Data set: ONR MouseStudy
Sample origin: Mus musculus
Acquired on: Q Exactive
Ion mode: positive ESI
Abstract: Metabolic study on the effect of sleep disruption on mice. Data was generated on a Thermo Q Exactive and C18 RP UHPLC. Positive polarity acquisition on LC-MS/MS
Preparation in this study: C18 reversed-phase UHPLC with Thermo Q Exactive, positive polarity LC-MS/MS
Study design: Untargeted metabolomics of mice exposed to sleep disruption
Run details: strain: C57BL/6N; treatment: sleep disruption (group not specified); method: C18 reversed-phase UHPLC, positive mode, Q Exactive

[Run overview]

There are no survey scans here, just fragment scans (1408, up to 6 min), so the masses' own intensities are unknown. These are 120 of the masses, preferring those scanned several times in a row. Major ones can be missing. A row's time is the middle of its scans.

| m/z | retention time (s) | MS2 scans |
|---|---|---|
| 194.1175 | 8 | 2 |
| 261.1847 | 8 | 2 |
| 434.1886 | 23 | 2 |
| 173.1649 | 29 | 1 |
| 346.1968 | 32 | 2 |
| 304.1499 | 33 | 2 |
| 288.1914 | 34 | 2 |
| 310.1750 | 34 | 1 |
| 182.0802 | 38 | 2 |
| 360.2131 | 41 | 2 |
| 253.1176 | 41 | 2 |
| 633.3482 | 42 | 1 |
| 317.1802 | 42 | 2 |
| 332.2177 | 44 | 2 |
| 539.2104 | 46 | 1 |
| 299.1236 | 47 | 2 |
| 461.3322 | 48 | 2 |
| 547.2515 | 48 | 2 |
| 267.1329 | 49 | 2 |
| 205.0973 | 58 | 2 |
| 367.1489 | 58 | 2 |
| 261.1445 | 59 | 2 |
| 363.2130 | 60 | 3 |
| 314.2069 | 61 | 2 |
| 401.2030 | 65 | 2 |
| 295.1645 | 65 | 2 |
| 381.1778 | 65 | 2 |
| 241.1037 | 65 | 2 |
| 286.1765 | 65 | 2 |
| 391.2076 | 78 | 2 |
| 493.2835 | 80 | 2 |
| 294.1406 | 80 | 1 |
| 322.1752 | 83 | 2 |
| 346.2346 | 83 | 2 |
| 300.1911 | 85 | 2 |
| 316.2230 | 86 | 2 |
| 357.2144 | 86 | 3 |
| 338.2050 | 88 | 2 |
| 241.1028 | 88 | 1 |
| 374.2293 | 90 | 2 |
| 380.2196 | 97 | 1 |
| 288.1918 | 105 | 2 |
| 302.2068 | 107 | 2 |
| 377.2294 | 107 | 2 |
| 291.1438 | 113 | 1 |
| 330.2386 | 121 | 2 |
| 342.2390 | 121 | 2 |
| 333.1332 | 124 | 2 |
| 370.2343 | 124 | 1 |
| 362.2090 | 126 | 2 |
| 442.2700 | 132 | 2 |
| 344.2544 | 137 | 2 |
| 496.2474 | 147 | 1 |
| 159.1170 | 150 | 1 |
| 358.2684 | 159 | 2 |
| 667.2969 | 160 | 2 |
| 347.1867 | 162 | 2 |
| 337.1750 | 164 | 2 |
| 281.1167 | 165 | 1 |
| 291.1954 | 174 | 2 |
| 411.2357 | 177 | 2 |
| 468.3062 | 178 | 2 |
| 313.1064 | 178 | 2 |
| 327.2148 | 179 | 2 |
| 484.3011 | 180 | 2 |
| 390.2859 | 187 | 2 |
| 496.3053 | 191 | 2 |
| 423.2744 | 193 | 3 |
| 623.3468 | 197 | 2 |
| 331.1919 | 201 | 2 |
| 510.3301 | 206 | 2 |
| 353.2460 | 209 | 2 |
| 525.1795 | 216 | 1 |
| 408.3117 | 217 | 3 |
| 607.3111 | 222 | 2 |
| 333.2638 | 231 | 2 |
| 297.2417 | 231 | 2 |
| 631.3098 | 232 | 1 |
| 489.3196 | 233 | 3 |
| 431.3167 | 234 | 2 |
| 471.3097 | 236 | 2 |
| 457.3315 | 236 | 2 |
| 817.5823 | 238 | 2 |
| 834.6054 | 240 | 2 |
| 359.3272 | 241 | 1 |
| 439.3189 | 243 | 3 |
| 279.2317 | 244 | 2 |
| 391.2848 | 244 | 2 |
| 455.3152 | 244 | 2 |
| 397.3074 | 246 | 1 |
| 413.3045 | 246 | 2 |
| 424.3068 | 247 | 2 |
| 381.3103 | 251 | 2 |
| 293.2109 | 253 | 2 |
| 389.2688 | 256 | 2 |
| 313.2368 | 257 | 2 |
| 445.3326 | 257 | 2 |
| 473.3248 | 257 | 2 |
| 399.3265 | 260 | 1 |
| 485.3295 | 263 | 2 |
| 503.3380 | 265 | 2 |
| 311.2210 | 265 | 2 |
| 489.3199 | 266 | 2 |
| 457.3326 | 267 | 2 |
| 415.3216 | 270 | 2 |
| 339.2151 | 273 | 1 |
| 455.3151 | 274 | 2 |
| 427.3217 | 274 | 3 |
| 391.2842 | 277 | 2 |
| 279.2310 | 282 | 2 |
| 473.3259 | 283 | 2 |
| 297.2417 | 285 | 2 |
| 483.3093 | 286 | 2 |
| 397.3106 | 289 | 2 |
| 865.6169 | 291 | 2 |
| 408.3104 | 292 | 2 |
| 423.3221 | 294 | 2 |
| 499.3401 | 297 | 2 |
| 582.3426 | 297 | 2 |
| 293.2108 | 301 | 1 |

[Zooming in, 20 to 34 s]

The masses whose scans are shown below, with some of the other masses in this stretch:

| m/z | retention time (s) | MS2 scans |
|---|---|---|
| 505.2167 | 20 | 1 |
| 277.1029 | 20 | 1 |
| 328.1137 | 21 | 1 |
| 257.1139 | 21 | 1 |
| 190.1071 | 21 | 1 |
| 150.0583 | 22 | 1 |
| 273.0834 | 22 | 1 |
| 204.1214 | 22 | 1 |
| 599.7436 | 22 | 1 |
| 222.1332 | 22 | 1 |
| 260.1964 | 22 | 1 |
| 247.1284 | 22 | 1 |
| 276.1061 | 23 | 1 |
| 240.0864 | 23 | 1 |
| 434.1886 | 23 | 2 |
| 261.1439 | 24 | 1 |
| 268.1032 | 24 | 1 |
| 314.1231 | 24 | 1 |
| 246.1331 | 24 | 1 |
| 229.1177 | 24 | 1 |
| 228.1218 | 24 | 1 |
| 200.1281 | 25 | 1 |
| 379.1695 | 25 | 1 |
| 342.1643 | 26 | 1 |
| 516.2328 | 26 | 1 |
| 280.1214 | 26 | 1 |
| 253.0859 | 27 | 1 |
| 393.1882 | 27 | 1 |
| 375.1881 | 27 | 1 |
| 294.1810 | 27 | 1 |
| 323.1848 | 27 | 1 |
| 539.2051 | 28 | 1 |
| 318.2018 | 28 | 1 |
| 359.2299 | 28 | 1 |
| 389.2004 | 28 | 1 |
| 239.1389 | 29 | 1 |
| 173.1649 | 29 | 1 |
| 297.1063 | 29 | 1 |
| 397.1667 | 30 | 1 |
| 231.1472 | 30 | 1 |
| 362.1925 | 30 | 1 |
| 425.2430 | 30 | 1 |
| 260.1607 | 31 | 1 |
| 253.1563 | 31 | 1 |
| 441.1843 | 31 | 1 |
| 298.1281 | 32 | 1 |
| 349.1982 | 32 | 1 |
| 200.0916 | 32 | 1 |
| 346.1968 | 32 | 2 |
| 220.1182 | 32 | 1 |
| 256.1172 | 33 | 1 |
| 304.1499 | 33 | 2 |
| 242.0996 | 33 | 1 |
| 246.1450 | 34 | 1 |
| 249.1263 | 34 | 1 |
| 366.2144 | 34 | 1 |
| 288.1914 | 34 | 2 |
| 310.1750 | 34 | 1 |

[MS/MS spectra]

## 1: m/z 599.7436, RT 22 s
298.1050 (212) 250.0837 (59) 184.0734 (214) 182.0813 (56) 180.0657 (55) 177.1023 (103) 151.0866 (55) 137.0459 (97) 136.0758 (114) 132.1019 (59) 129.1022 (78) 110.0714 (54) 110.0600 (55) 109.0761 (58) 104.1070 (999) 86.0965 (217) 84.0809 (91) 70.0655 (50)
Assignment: Small ions: 136.0758 C8H10NO+, 109.0761 C6H9N2+, 104.1070 C5H14NO+, 86.0965 C5H12N+, 84.0809 C5H10N+, 70.0655 C4H8N+. Commonly read as 104.1070 (choline), though other structures fit.

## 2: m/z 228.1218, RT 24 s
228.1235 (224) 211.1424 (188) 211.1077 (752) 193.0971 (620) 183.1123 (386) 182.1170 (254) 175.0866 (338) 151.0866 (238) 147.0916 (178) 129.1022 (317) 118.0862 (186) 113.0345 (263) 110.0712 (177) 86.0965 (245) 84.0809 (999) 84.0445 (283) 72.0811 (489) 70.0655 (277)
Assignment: Ion C11H18NO4+, likely [M+H]+ of C11H17NO4; structure open.

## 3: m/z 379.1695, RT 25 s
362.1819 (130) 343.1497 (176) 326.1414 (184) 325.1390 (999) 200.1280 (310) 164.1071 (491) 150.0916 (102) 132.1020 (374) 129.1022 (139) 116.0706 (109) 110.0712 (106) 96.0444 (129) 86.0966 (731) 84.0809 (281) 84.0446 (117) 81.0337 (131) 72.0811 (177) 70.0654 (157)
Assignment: Ion C15H27N2O9+, likely [M+H]+ of C15H26N2O9; structure open. Estimated probability 0.95. Likely class: Carboxylic acids and derivatives.
Peak formulas, by exact mass:
  70.0654: C4H8N+
  72.0811: C4H10N+
  81.0337: C5H5O+
  84.0446: C4H6NO+
  84.0809: C5H10N+
  86.0966: C5H12N+
  96.0444: C5H6NO+
  116.0706: C5H10NO2+
  129.1022: C6H13N2O+
  132.1020: C6H14NO2+
  150.0916: C9H12NO+
  164.1071: C10H14NO+
  200.1280: C10H18NO3+
  325.1390: C15H21N2O6+
  343.1497: C15H23N2O7+

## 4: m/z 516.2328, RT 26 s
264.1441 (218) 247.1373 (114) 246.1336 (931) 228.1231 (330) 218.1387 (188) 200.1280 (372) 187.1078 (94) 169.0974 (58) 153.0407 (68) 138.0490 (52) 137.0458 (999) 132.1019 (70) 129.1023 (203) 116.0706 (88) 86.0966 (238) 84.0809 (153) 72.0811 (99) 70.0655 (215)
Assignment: Small ions: 116.0706 C5H10NO2+, 86.0966 C5H12N+, 84.0809 C5H10N+, 72.0811 C4H10N+, 70.0655 C4H8N+. Commonly read as 86.0966 (leucine or isoleucine immonium), 84.0809 (lysine or pipecolate immonium), 70.0655 (proline immonium), though other structures fit.

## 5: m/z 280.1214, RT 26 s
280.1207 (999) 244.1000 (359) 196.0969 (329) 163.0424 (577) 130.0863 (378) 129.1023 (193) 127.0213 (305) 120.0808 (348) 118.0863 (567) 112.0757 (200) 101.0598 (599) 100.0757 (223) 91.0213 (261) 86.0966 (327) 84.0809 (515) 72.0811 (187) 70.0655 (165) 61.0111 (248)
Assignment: Best ion formula, uncertain: C11H22NO5S+. Estimated probability 0.69.
Peak formulas, by exact mass:
  61.0111: C2H5S+
  70.0655: C4H8N+
  72.0811: C4H10N+
  84.0809: C5H10N+
  86.0966: C5H12N+
  91.0213: C3H7OS+
  100.0757: C5H10NO+
  101.0598: C5H9O2+
  112.0757: C6H10NO+
  118.0863: C5H12NO2+
  120.0808: C8H10N+
  127.0213: C6H7OS+
  130.0863: C6H12NO2+
  163.0424: C6H11O3S+
  196.0969: C10H14NO3+
  244.1000: C11H18NO3S+
  280.1207: C11H22NO5S+ (precursor)

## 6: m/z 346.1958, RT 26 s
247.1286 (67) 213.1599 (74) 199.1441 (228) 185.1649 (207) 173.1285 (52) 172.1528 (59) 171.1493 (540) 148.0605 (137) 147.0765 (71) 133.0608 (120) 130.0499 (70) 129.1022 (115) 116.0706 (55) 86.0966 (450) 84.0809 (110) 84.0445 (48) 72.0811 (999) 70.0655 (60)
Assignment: Tentatively Val-Val-Glu, CC(C)C(N)C(=O)NC(C(=O)NC(CCC(=O)O)C(=O)O)C(C)C or a related isomer (C15H27N3O6, [M+H]+). Estimated probability 0.51.
Peak formulas, by exact mass:
  70.0655: C4H8N+
  72.0811: C4H10N+
  84.0445: C4H6NO+
  84.0809: C5H10N+
  86.0966: C5H12N+
  116.0706: C5H10NO2+
  129.1022: C6H13N2O+
  130.0499: C5H8NO3+
  133.0608: C4H9N2O3+
  147.0765: C5H11N2O3+
  148.0605: C5H10NO4+
  171.1493: C9H19N2O+
  173.1285: C8H17N2O2+
  185.1649: C10H21N2O+
  199.1441: C10H19N2O2+
  213.1599: C11H21N2O2+
  247.1286: C10H19N2O5+

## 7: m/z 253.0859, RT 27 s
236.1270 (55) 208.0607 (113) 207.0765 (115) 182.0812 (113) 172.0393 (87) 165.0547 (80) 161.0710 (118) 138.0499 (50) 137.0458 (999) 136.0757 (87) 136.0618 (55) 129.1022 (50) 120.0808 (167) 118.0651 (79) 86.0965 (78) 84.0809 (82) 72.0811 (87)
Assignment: Small ions: 120.0808 C8H10N+, 118.0651 C8H8N+, 86.0965 C5H12N+, 84.0809 C5H10N+, 72.0811 C4H10N+. Commonly read as 120.0808 (phenylalanine immonium), though other structures fit.

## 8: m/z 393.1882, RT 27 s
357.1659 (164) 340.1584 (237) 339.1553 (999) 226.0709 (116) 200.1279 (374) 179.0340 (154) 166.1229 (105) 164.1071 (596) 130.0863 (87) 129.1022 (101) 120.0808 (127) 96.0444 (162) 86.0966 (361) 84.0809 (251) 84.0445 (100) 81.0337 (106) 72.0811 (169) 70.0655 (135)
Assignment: Ion C16H29N2O9+, likely [M+H]+ of C16H28N2O9; structure open. Estimated probability 0.76.
Peak formulas, by exact mass:
  70.0655: C4H8N+
  72.0811: C4H10N+
  81.0337: C5H5O+
  84.0445: C4H6NO+
  84.0809: C5H10N+
  86.0966: C5H12N+
  96.0444: C5H6NO+
  120.0808: C8H10N+
  129.1022: C6H13N2O+
  130.0863: C6H12NO2+
  164.1071: C10H14NO+
  166.1229: C10H16NO+
  179.0340: C9H7O4+
  200.1279: C10H18NO3+
  339.1553: C16H23N2O6+
  357.1659: C16H25N2O7+

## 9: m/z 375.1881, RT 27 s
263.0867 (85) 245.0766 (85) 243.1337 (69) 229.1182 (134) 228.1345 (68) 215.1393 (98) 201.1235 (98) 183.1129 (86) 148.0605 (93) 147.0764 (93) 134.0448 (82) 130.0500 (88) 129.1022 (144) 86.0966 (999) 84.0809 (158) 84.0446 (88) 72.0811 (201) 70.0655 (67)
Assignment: Tentatively Ile-Glu-Asn, CCC(C)C(N)C(=O)NC(CCC(=O)O)C(=O)NC(CC(N)=O)C(=O)O or a related isomer (C15H26N4O7, [M+H]+). Estimated probability 0.50.
Peak formulas, by exact mass:
  70.0655: C4H8N+
  72.0811: C4H10N+
  84.0446: C4H6NO+
  84.0809: C5H10N+
  86.0966: C5H12N+
  129.1022: C6H13N2O+
  130.0500: C5H8NO3+
  134.0448: C4H8NO4+
  147.0764: C5H11N2O3+
  148.0605: C5H10NO4+
  183.1129: C9H15N2O2+
  201.1235: C9H17N2O3+
  215.1393: C10H19N2O3+
  228.1345: C10H18N3O3+
  229.1182: C10H17N2O4+
  243.1337: C11H19N2O4+
  245.0766: C9H13N2O6+
  263.0867: C9H15N2O7+

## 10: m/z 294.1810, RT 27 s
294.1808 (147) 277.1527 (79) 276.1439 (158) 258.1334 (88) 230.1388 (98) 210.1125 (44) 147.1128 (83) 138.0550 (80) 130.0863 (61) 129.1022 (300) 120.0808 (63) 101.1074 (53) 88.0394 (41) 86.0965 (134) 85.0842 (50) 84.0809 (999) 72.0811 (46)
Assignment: Tentatively Lysylphenylalanine, NCCCCC(N)C(=O)NC(Cc1ccccc1)C(=O)O or a related isomer (C15H23N3O3, [M+H]+). Estimated probability 0.69. Likely class: Carboxylic acids and derivatives.
Peak formulas, by exact mass:
  72.0811: C4H10N+
  84.0809: C5H10N+
  86.0965: C5H12N+
  88.0394: C3H6NO2+
  101.1074: C5H13N2+
  120.0808: C8H10N+
  129.1022: C6H13N2O+
  130.0863: C6H12NO2+
  138.0550: C7H8NO2+
  147.1128: C6H15N2O2+
  210.1125: C11H16NO3+
  294.1808: C15H24N3O3+ (precursor)

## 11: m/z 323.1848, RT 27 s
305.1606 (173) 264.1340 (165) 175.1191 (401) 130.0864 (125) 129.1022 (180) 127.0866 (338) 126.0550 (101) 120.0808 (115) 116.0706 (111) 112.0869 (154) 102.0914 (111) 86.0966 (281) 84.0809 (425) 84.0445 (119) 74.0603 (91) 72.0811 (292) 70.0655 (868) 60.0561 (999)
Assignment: Small ions: 130.0864 C6H12NO2+, 120.0808 C8H10N+, 116.0706 C5H10NO2+, 86.0966 C5H12N+, 84.0809 C5H10N+, 84.0445 C4H6NO+, 74.0603 C3H8NO+, 72.0811 C4H10N+, 70.0655 C4H8N+. Commonly read as 86.0966 (leucine or isoleucine immonium), 84.0809 (lysine or pipecolate immonium), 70.0655 (proline immonium), though other structures fit.

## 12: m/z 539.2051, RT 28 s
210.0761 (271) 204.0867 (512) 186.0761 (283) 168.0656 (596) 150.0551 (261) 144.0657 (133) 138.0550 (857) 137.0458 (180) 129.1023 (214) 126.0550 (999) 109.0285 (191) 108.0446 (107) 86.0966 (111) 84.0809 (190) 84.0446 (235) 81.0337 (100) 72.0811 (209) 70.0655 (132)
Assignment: C21H34N2O14, [M+H]+: (NAG)(DAM)-None or an isomer (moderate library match). CC(=O)NC1C(OC2C(COC(C)=O)OC(O)C(NC(C)=O)C2OC(C)C(=O)O)OC(CO)C(O)C1O.
Peak formulas, by exact mass:
  84.0446: C4H6NO+
  108.0446: C6H6NO+
  109.0285: C6H5O2+
  126.0550: C6H8NO2+
  138.0550: C7H8NO2+
  144.0657: C6H10NO3+
  150.0551: C8H8NO2+
  168.0656: C8H10NO3+
  186.0761: C8H12NO4+
  204.0867: C8H14NO5+
  210.0761: C10H12NO4+

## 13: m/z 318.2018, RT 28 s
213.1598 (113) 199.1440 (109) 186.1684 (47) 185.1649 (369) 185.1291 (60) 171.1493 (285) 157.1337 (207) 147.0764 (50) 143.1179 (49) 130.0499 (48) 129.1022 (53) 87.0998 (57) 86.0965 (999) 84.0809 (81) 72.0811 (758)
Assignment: Ion C14H28N3O5+, likely [M+H]+ of C14H27N3O5; structure open. Estimated probability 0.98.
Peak formulas, by exact mass:
  72.0811: C4H10N+
  84.0809: C5H10N+
  86.0965: C5H12N+
  129.1022: C6H13N2O+
  130.0499: C5H8NO3+
  143.1179: C7H15N2O+
  147.0764: C5H11N2O3+
  157.1337: C8H17N2O+
  171.1493: C9H19N2O+
  185.1291: C9H17N2O2+
  185.1649: C10H21N2O+
  199.1440: C10H19N2O2+
  213.1598: C11H21N2O2+

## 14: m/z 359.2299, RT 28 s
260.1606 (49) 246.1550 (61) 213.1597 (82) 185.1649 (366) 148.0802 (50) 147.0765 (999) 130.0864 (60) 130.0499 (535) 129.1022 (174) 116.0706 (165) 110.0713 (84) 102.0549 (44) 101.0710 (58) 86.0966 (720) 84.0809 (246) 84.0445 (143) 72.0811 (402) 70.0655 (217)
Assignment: Ion C16H31N4O5+, likely [M+H]+ of C16H30N4O5; structure open. Estimated probability 0.96. Likely class: Polypeptides.
Chance of each structure for C16H30N4O5 [M+H]+:
  Val-Leu-Gln, CC(C)CC(NC(=O)C(N)C(C)C)C(=O)NC(CCC(N)=O)C(=O)O 21%
  Val-Ile-Gln, CCC(C)C(NC(=O)C(N)C(C)C)C(=O)NC(CCC(N)=O)C(=O)O 12%
  something else 67%
Peak formulas, by exact mass:
  70.0655: C4H8N+
  72.0811: C4H10N+
  84.0445: C4H6NO+
  84.0809: C5H10N+
  86.0966: C5H12N+
  101.0710: C4H9N2O+
  102.0549: C4H8NO2+
  110.0713: C5H8N3+
  116.0706: C5H10NO2+
  129.1022: C6H13N2O+
  130.0499: C5H8NO3+
  130.0864: C6H12NO2+
  147.0765: C5H11N2O3+
  185.1649: C10H21N2O+
  213.1597: C11H21N2O2+
  260.1606: C11H22N3O4+

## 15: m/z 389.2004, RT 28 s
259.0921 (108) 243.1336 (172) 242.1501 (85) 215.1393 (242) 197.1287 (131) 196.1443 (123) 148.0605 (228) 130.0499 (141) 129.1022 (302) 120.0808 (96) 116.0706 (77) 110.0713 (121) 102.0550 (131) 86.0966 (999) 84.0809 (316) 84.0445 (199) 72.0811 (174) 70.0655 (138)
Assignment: Small ions: 130.0499 C5H8NO3+, 120.0808 C8H10N+, 116.0706 C5H10NO2+, 102.0550 C4H8NO2+, 86.0966 C5H12N+, 84.0809 C5H10N+, 84.0445 C4H6NO+, 72.0811 C4H10N+, 70.0655 C4H8N+. Commonly read as 86.0966 (leucine or isoleucine immonium), 84.0809 (lysine or pipecolate immonium), 84.0445 (glutamate or glutamine fragment), though other structures fit.

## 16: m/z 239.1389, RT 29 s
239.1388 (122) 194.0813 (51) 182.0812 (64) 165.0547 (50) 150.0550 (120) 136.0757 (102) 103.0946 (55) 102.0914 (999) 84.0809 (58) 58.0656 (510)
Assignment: Ion C12H19N2O3+, likely [M+H]+ of C12H18N2O3; structure open. This scan alone may not settle the call. Estimated probability 0.83.
Chance of each structure for C12H18N2O3 [M+H]+:
  1-(1,3-benzodioxol-5-ylamino)-3-(dimethylamino)propan-2-ol, CN(C)CC(O)CNc1ccc2c(c1)OCO2 15%
  something else 85%
Peak formulas, by exact mass:
  58.0656: C3H8N+
  84.0809: C5H10N+
  102.0914: C5H12NO+
  136.0757: C8H10NO+
  150.0550: C8H8NO2+
  165.0547: C9H9O3+
  182.0812: C9H12NO3+
  194.0813: C10H12NO3+
  239.1388: C12H19N2O3+ (precursor)

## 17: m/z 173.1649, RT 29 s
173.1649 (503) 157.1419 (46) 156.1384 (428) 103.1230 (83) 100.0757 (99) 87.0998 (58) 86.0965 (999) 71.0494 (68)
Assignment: Ion C9H21N2O+, likely [M+H]+ of C9H20N2O; structure open. Estimated probability 0.99. Likely class: Carboximidic acids and derivatives.
Chance of each structure for C9H20N2O [M+H]+:
  N-(5-aminopentyl)butanamide, CCCC(=O)NCCCCCN (in silico) 11%
  N-(5-aminopentyl)-2-methylpropanamide, CC(C)C(=O)NCCCCCN 5%
  something else 84%
Peak formulas, by exact mass:
  71.0494: C4H7O+
  86.0965: C5H12N+
  100.0757: C5H10NO+
  103.1230: C5H15N2+
  156.1384: C9H18NO+
  173.1649: C9H21N2O+ (precursor)

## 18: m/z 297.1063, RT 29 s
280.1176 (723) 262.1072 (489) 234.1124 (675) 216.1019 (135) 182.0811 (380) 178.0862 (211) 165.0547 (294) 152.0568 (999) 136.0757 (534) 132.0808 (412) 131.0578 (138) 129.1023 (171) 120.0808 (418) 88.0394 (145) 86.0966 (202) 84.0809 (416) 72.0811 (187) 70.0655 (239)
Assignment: Ion C11H18N2NaO6+, likely [M+Na]+ of C11H18N2O6; structure open. This scan alone may not settle the call. Estimated probability 0.83.
Chance of each structure for C11H18N2O6 [M+Na]+:
  CC(=O)NCCCC(NC(=O)CCC(=O)O)C(=O)O (in silico) 10%
  something else 90%
Peak formulas, by exact mass:
  70.0655: C4H8N+
  72.0811: C4H10N+
  84.0809: C5H10N+
  86.0966: C5H12N+
  88.0394: C3H6NO2+
  120.0808: C8H10N+
  129.1023: C6H13N2O+
  131.0578: C6H8N2Na+
  132.0808: C9H10N+
  136.0757: C8H10NO+
  165.0547: C9H9O3+
  178.0862: C10H12NO2+
  182.0811: C9H12NO3+

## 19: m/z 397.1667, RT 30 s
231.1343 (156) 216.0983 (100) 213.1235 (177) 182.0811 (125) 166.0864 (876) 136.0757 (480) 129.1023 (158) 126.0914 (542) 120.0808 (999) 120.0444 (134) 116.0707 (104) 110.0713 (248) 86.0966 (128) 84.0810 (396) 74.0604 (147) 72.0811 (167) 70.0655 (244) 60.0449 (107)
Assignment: Small ions: 120.0808 C8H10N+, 116.0707 C5H10NO2+, 86.0966 C5H12N+, 84.0810 C5H10N+, 74.0604 C3H8NO+, 72.0811 C4H10N+, 70.0655 C4H8N+, 60.0449 C2H6NO+. Commonly read as 120.0808 (phenylalanine immonium), 84.0810 (lysine or pipecolate immonium), 70.0655 (proline immonium), though other structures fit.

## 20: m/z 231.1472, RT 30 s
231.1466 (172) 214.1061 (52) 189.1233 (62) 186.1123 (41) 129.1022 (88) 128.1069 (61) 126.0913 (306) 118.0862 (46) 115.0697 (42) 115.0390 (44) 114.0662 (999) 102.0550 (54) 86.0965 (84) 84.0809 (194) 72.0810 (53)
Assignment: Small ions: 102.0550 C4H8NO2+, 86.0965 C5H12N+, 84.0809 C5H10N+, 72.0810 C4H10N+. Commonly read as 84.0809 (lysine or pipecolate immonium), though other structures fit.

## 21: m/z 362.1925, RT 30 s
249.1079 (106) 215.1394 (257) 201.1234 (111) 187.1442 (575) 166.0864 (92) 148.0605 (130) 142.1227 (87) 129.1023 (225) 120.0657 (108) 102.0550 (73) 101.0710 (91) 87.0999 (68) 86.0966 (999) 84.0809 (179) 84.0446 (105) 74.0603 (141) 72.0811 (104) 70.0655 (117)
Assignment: Ion C15H28N3O7+, likely [M+H]+ of C15H27N3O7; structure open. Estimated probability 0.97. Likely class: Polypeptides.
Chance of each structure for C15H27N3O7 [M+H]+:
  Leu-Thr-Glu, CC(C)CC(N)C(=O)NC(C(=O)NC(CCC(=O)O)C(=O)O)C(C)O 12%
  Ile-Thr-Glu, CCC(C)C(N)C(=O)NC(C(=O)NC(CCC(=O)O)C(=O)O)C(C)O 9%
  something else 79%
Peak formulas, by exact mass:
  70.0655: C4H8N+
  72.0811: C4H10N+
  74.0603: C3H8NO+
  84.0446: C4H6NO+
  84.0809: C5H10N+
  86.0966: C5H12N+
  101.0710: C4H9N2O+
  102.0550: C4H8NO2+
  120.0657: C4H10NO3+
  129.1023: C6H13N2O+
  142.1227: C8H16NO+
  148.0605: C5H10NO4+
  166.0864: C9H12NO2+
  187.1442: C9H19N2O2+
  201.1234: C9H17N2O3+
  215.1394: C10H19N2O3+
  249.1079: C9H17N2O6+

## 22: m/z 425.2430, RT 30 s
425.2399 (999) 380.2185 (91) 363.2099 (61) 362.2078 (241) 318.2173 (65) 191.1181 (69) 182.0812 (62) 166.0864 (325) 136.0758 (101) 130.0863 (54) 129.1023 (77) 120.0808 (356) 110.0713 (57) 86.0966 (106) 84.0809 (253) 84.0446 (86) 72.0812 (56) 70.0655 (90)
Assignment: Small ions: 136.0758 C8H10NO+, 120.0808 C8H10N+, 86.0966 C5H12N+, 84.0809 C5H10N+, 84.0446 C4H6NO+, 72.0812 C4H10N+, 70.0655 C4H8N+. Commonly read as 136.0758 (tyrosine immonium), 120.0808 (phenylalanine immonium), 86.0966 (leucine or isoleucine immonium), though other structures fit.

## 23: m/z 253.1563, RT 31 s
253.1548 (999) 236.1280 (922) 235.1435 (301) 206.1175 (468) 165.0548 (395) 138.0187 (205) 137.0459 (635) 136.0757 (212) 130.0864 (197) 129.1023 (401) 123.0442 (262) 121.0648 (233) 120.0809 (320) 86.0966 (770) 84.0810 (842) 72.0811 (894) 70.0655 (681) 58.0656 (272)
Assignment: Ion C13H21N2O3+, likely [M+H]+ of C13H20N2O3; structure open. Estimated probability 0.93.
Chance of each structure for C13H20N2O3 [M+H]+:
  NCCCCNC(Cc1ccc(O)cc1)C(=O)O 27%
  N-(4-aminobutyl)-3-(3,4-dihydroxyphenyl)propanimidic acid, NCCCCNC(=O)CCc1ccc(O)c(O)c1 8%
  NCCCCNC(=O)C(O)Cc1ccc(O)cc1 (in silico) 4%
  something else 61%
Peak formulas, by exact mass:
  58.0656: C3H8N+
  70.0655: C4H8N+
  72.0811: C4H10N+
  84.0810: C5H10N+
  86.0966: C5H12N+
  120.0809: C8H10N+
  121.0648: C8H9O+
  123.0442: C7H7O2+
  129.1023: C6H13N2O+
  130.0864: C6H12NO2+
  136.0757: C8H10NO+
  138.0187: C6H4NO3+
  165.0548: C9H9O3+
  206.1175: C12H16NO2+
  235.1435: C13H19N2O2+
  236.1280: C13H18NO3+
  253.1548: C13H21N2O3+ (precursor)

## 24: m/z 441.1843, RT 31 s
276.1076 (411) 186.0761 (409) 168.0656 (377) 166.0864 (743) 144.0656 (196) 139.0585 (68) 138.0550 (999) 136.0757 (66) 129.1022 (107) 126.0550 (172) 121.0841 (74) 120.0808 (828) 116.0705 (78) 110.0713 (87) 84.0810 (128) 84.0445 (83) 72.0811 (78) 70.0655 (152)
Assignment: Ion C20H29N2O9+, likely [M+H]+ of C20H28N2O9; structure open. Estimated probability 0.96.
Peak formulas, by exact mass:
  70.0655: C4H8N+
  72.0811: C4H10N+
  84.0445: C4H6NO+
  84.0810: C5H10N+
  116.0705: C5H10NO2+
  120.0808: C8H10N+
  126.0550: C6H8NO2+
  129.1022: C6H13N2O+
  136.0757: C8H10NO+
  138.0550: C7H8NO2+
  144.0656: C6H10NO3+
  166.0864: C9H12NO2+
  168.0656: C8H10NO3+
  186.0761: C8H12NO4+
  276.1076: C11H18NO7+

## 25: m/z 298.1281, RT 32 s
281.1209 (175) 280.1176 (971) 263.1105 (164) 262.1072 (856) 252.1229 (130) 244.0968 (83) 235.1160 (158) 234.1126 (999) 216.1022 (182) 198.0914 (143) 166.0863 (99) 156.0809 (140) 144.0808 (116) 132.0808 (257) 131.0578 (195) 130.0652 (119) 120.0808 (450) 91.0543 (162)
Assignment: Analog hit: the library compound | O=CC(NC(Cc1ccccc1)C(=O)O)C(O)C(O)C(O)CO | [M+H]+ | delta -30.0106 | -CH2O. Likely C14H19NO6, observed as [M+H]+. Treat the relationship as a lead only.
Peak formulas, by exact mass:
  91.0543: C7H7+
  120.0808: C8H10N+
  130.0652: C9H8N+
  132.0808: C9H10N+
  144.0808: C10H10N+
  156.0809: C11H10N+
  166.0863: C9H12NO2+
  198.0914: C13H12NO+
  216.1022: C13H14NO2+
  234.1126: C13H16NO3+
  244.0968: C14H14NO3+
  252.1229: C13H18NO4+
  262.1072: C14H16NO4+
  280.1176: C14H18NO5+

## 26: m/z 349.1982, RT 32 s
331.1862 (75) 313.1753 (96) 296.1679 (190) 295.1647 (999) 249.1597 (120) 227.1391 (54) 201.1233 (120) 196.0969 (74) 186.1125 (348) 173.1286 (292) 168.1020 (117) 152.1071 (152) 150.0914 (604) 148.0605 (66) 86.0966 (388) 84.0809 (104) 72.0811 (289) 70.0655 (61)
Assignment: Ion C15H29N2O7+, likely [M+H]+ of C15H28N2O7; structure open. Estimated probability 0.94. Likely class: Carboxylic acids and derivatives.
Peak formulas, by exact mass:
  70.0655: C4H8N+
  72.0811: C4H10N+
  84.0809: C5H10N+
  86.0966: C5H12N+
  148.0605: C5H10NO4+
  150.0914: C9H12NO+
  152.1071: C9H14NO+
  168.1020: C9H14NO2+
  173.1286: C8H17N2O2+
  186.1125: C9H16NO3+
  201.1233: C9H17N2O3+
  227.1391: C11H19N2O3+
  249.1597: C14H21N2O2+
  295.1647: C15H23N2O4+
  313.1753: C15H25N2O5+
  331.1862: C15H27N2O6+

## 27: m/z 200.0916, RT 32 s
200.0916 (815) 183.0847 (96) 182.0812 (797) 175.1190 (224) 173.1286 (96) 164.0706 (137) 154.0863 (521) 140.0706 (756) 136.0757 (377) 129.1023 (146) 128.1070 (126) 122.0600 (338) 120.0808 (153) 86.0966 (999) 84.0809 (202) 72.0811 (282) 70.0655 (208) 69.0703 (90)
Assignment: Ion C9H14NO4+, likely [M+H]+ of C9H13NO4; structure open. Estimated probability 0.72.
Peak formulas, by exact mass:
  69.0703: C5H9+
  70.0655: C4H8N+
  72.0811: C4H10N+
  84.0809: C5H10N+
  86.0966: C5H12N+
  120.0808: C8H10N+
  122.0600: C7H8NO+
  128.1070: C7H14NO+
  136.0757: C8H10NO+
  140.0706: C7H10NO2+
  154.0863: C8H12NO2+
  164.0706: C9H10NO2+
  182.0812: C9H12NO3+
  200.0916: C9H14NO4+ (precursor)

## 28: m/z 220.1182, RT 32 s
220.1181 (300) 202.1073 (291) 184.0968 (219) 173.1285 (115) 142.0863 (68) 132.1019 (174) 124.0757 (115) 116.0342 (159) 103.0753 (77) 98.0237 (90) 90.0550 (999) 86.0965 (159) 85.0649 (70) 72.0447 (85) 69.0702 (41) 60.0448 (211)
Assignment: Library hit: pantothenic acid; C9H17NO5; [M+H]+; CC(C)(CO)C(O)C(=O)NCCC(=O)O. Class: Organooxygen compounds.
Peak formulas, by exact mass:
  69.0702: C5H9+
  72.0447: C3H6NO+
  85.0649: C5H9O+
  86.0965: C5H12N+
  90.0550: C3H8NO2+
  98.0237: C4H4NO2+
  103.0753: C5H11O2+
  116.0342: C4H6NO3+
  124.0757: C7H10NO+
  142.0863: C7H12NO2+
  184.0968: C9H14NO3+
  202.1073: C9H16NO4+
  220.1181: C9H18NO5+ (precursor)

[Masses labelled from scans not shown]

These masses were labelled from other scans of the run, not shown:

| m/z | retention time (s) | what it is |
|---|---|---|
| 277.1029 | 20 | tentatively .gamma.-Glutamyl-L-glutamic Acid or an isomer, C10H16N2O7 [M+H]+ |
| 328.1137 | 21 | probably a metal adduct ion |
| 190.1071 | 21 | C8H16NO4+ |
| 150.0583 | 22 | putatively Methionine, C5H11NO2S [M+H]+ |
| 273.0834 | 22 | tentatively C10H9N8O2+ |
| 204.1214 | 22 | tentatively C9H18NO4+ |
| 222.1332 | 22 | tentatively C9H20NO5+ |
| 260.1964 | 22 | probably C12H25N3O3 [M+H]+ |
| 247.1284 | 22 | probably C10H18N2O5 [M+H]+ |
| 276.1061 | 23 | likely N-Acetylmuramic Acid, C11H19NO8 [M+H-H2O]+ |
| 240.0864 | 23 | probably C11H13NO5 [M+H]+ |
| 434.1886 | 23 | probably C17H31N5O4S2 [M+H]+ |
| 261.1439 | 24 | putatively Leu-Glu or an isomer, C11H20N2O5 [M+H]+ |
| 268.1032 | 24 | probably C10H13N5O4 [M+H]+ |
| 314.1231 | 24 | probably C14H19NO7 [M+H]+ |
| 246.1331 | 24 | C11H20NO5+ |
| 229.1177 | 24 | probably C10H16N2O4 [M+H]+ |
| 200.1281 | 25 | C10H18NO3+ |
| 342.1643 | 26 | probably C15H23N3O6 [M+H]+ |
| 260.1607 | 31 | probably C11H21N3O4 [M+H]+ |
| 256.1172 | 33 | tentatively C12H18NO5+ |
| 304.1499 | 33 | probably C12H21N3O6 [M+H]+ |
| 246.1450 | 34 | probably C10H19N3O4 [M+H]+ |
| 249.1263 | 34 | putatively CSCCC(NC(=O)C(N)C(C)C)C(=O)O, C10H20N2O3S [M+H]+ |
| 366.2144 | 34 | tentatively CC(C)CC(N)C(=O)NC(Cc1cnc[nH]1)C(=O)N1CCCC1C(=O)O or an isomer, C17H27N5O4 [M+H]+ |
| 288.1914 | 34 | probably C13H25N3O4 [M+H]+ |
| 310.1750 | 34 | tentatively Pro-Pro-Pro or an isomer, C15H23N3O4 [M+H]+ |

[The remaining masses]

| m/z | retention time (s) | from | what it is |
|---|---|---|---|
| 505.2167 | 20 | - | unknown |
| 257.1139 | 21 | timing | probably [M+NH4]+ of the molecule that gives 240.0864 (C11H13NO5) |
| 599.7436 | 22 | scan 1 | unknown |
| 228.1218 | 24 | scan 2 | probably C11H17NO4 [M+H]+ |
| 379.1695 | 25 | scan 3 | probably C15H26N2O9 [M+H]+ |
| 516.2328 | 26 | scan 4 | unknown |
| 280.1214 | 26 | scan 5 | tentatively C11H22NO5S+ |
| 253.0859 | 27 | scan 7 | unknown |
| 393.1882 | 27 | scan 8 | probably C16H28N2O9 [M+H]+ |
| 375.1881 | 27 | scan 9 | tentatively Ile-Glu-Asn or an isomer, C15H26N4O7 [M+H]+ |
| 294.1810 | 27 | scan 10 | tentatively Lysylphenylalanine or an isomer, C15H23N3O3 [M+H]+ |
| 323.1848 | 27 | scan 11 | unknown |
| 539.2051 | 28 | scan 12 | tentatively (NAG)(DAM)-None or an isomer, C21H34N2O14 [M+H]+ |
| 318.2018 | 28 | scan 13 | probably C14H27N3O5 [M+H]+ |
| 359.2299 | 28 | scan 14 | probably C16H30N4O5 [M+H]+ |
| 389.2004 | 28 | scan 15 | unknown |
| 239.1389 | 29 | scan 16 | probably C12H18N2O3 [M+H]+ |
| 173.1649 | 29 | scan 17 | probably C9H20N2O [M+H]+ |
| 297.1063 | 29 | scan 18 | probably C11H18N2O6 [M+Na]+ |
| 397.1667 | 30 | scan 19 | unknown |
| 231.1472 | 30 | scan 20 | unknown |
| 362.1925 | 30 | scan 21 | probably C15H27N3O7 [M+H]+ |
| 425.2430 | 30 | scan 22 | unknown |
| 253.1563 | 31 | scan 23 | probably C13H20N2O3 [M+H]+ |
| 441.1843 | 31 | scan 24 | probably C20H28N2O9 [M+H]+ |
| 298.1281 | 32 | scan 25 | probably C14H19NO6 [M+H]+ |
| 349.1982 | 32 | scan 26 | probably C15H28N2O7 [M+H]+ |
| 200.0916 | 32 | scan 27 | probably C9H13NO4 [M+H]+ |
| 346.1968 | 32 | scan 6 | tentatively Val-Val-Glu or an isomer, C15H27N3O6 [M+H]+ |
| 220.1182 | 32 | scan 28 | putatively pantothenic acid, C9H17NO5 [M+H]+ |
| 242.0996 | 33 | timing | probably [M+Na]+ of the molecule that gives 220.1182 (putatively pantothenic acid) |

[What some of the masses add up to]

- At 23 s, 2 masses probably come from one molecule, C11H13NO5: 240.0864 [M+H]+ and 257.1139 [M+NH4]+.
- At 32 s, 2 masses probably come from one molecule, putatively pantothenic acid (C9H17NO5): 220.1182 [M+H]+ and 242.0996 [M+Na]+.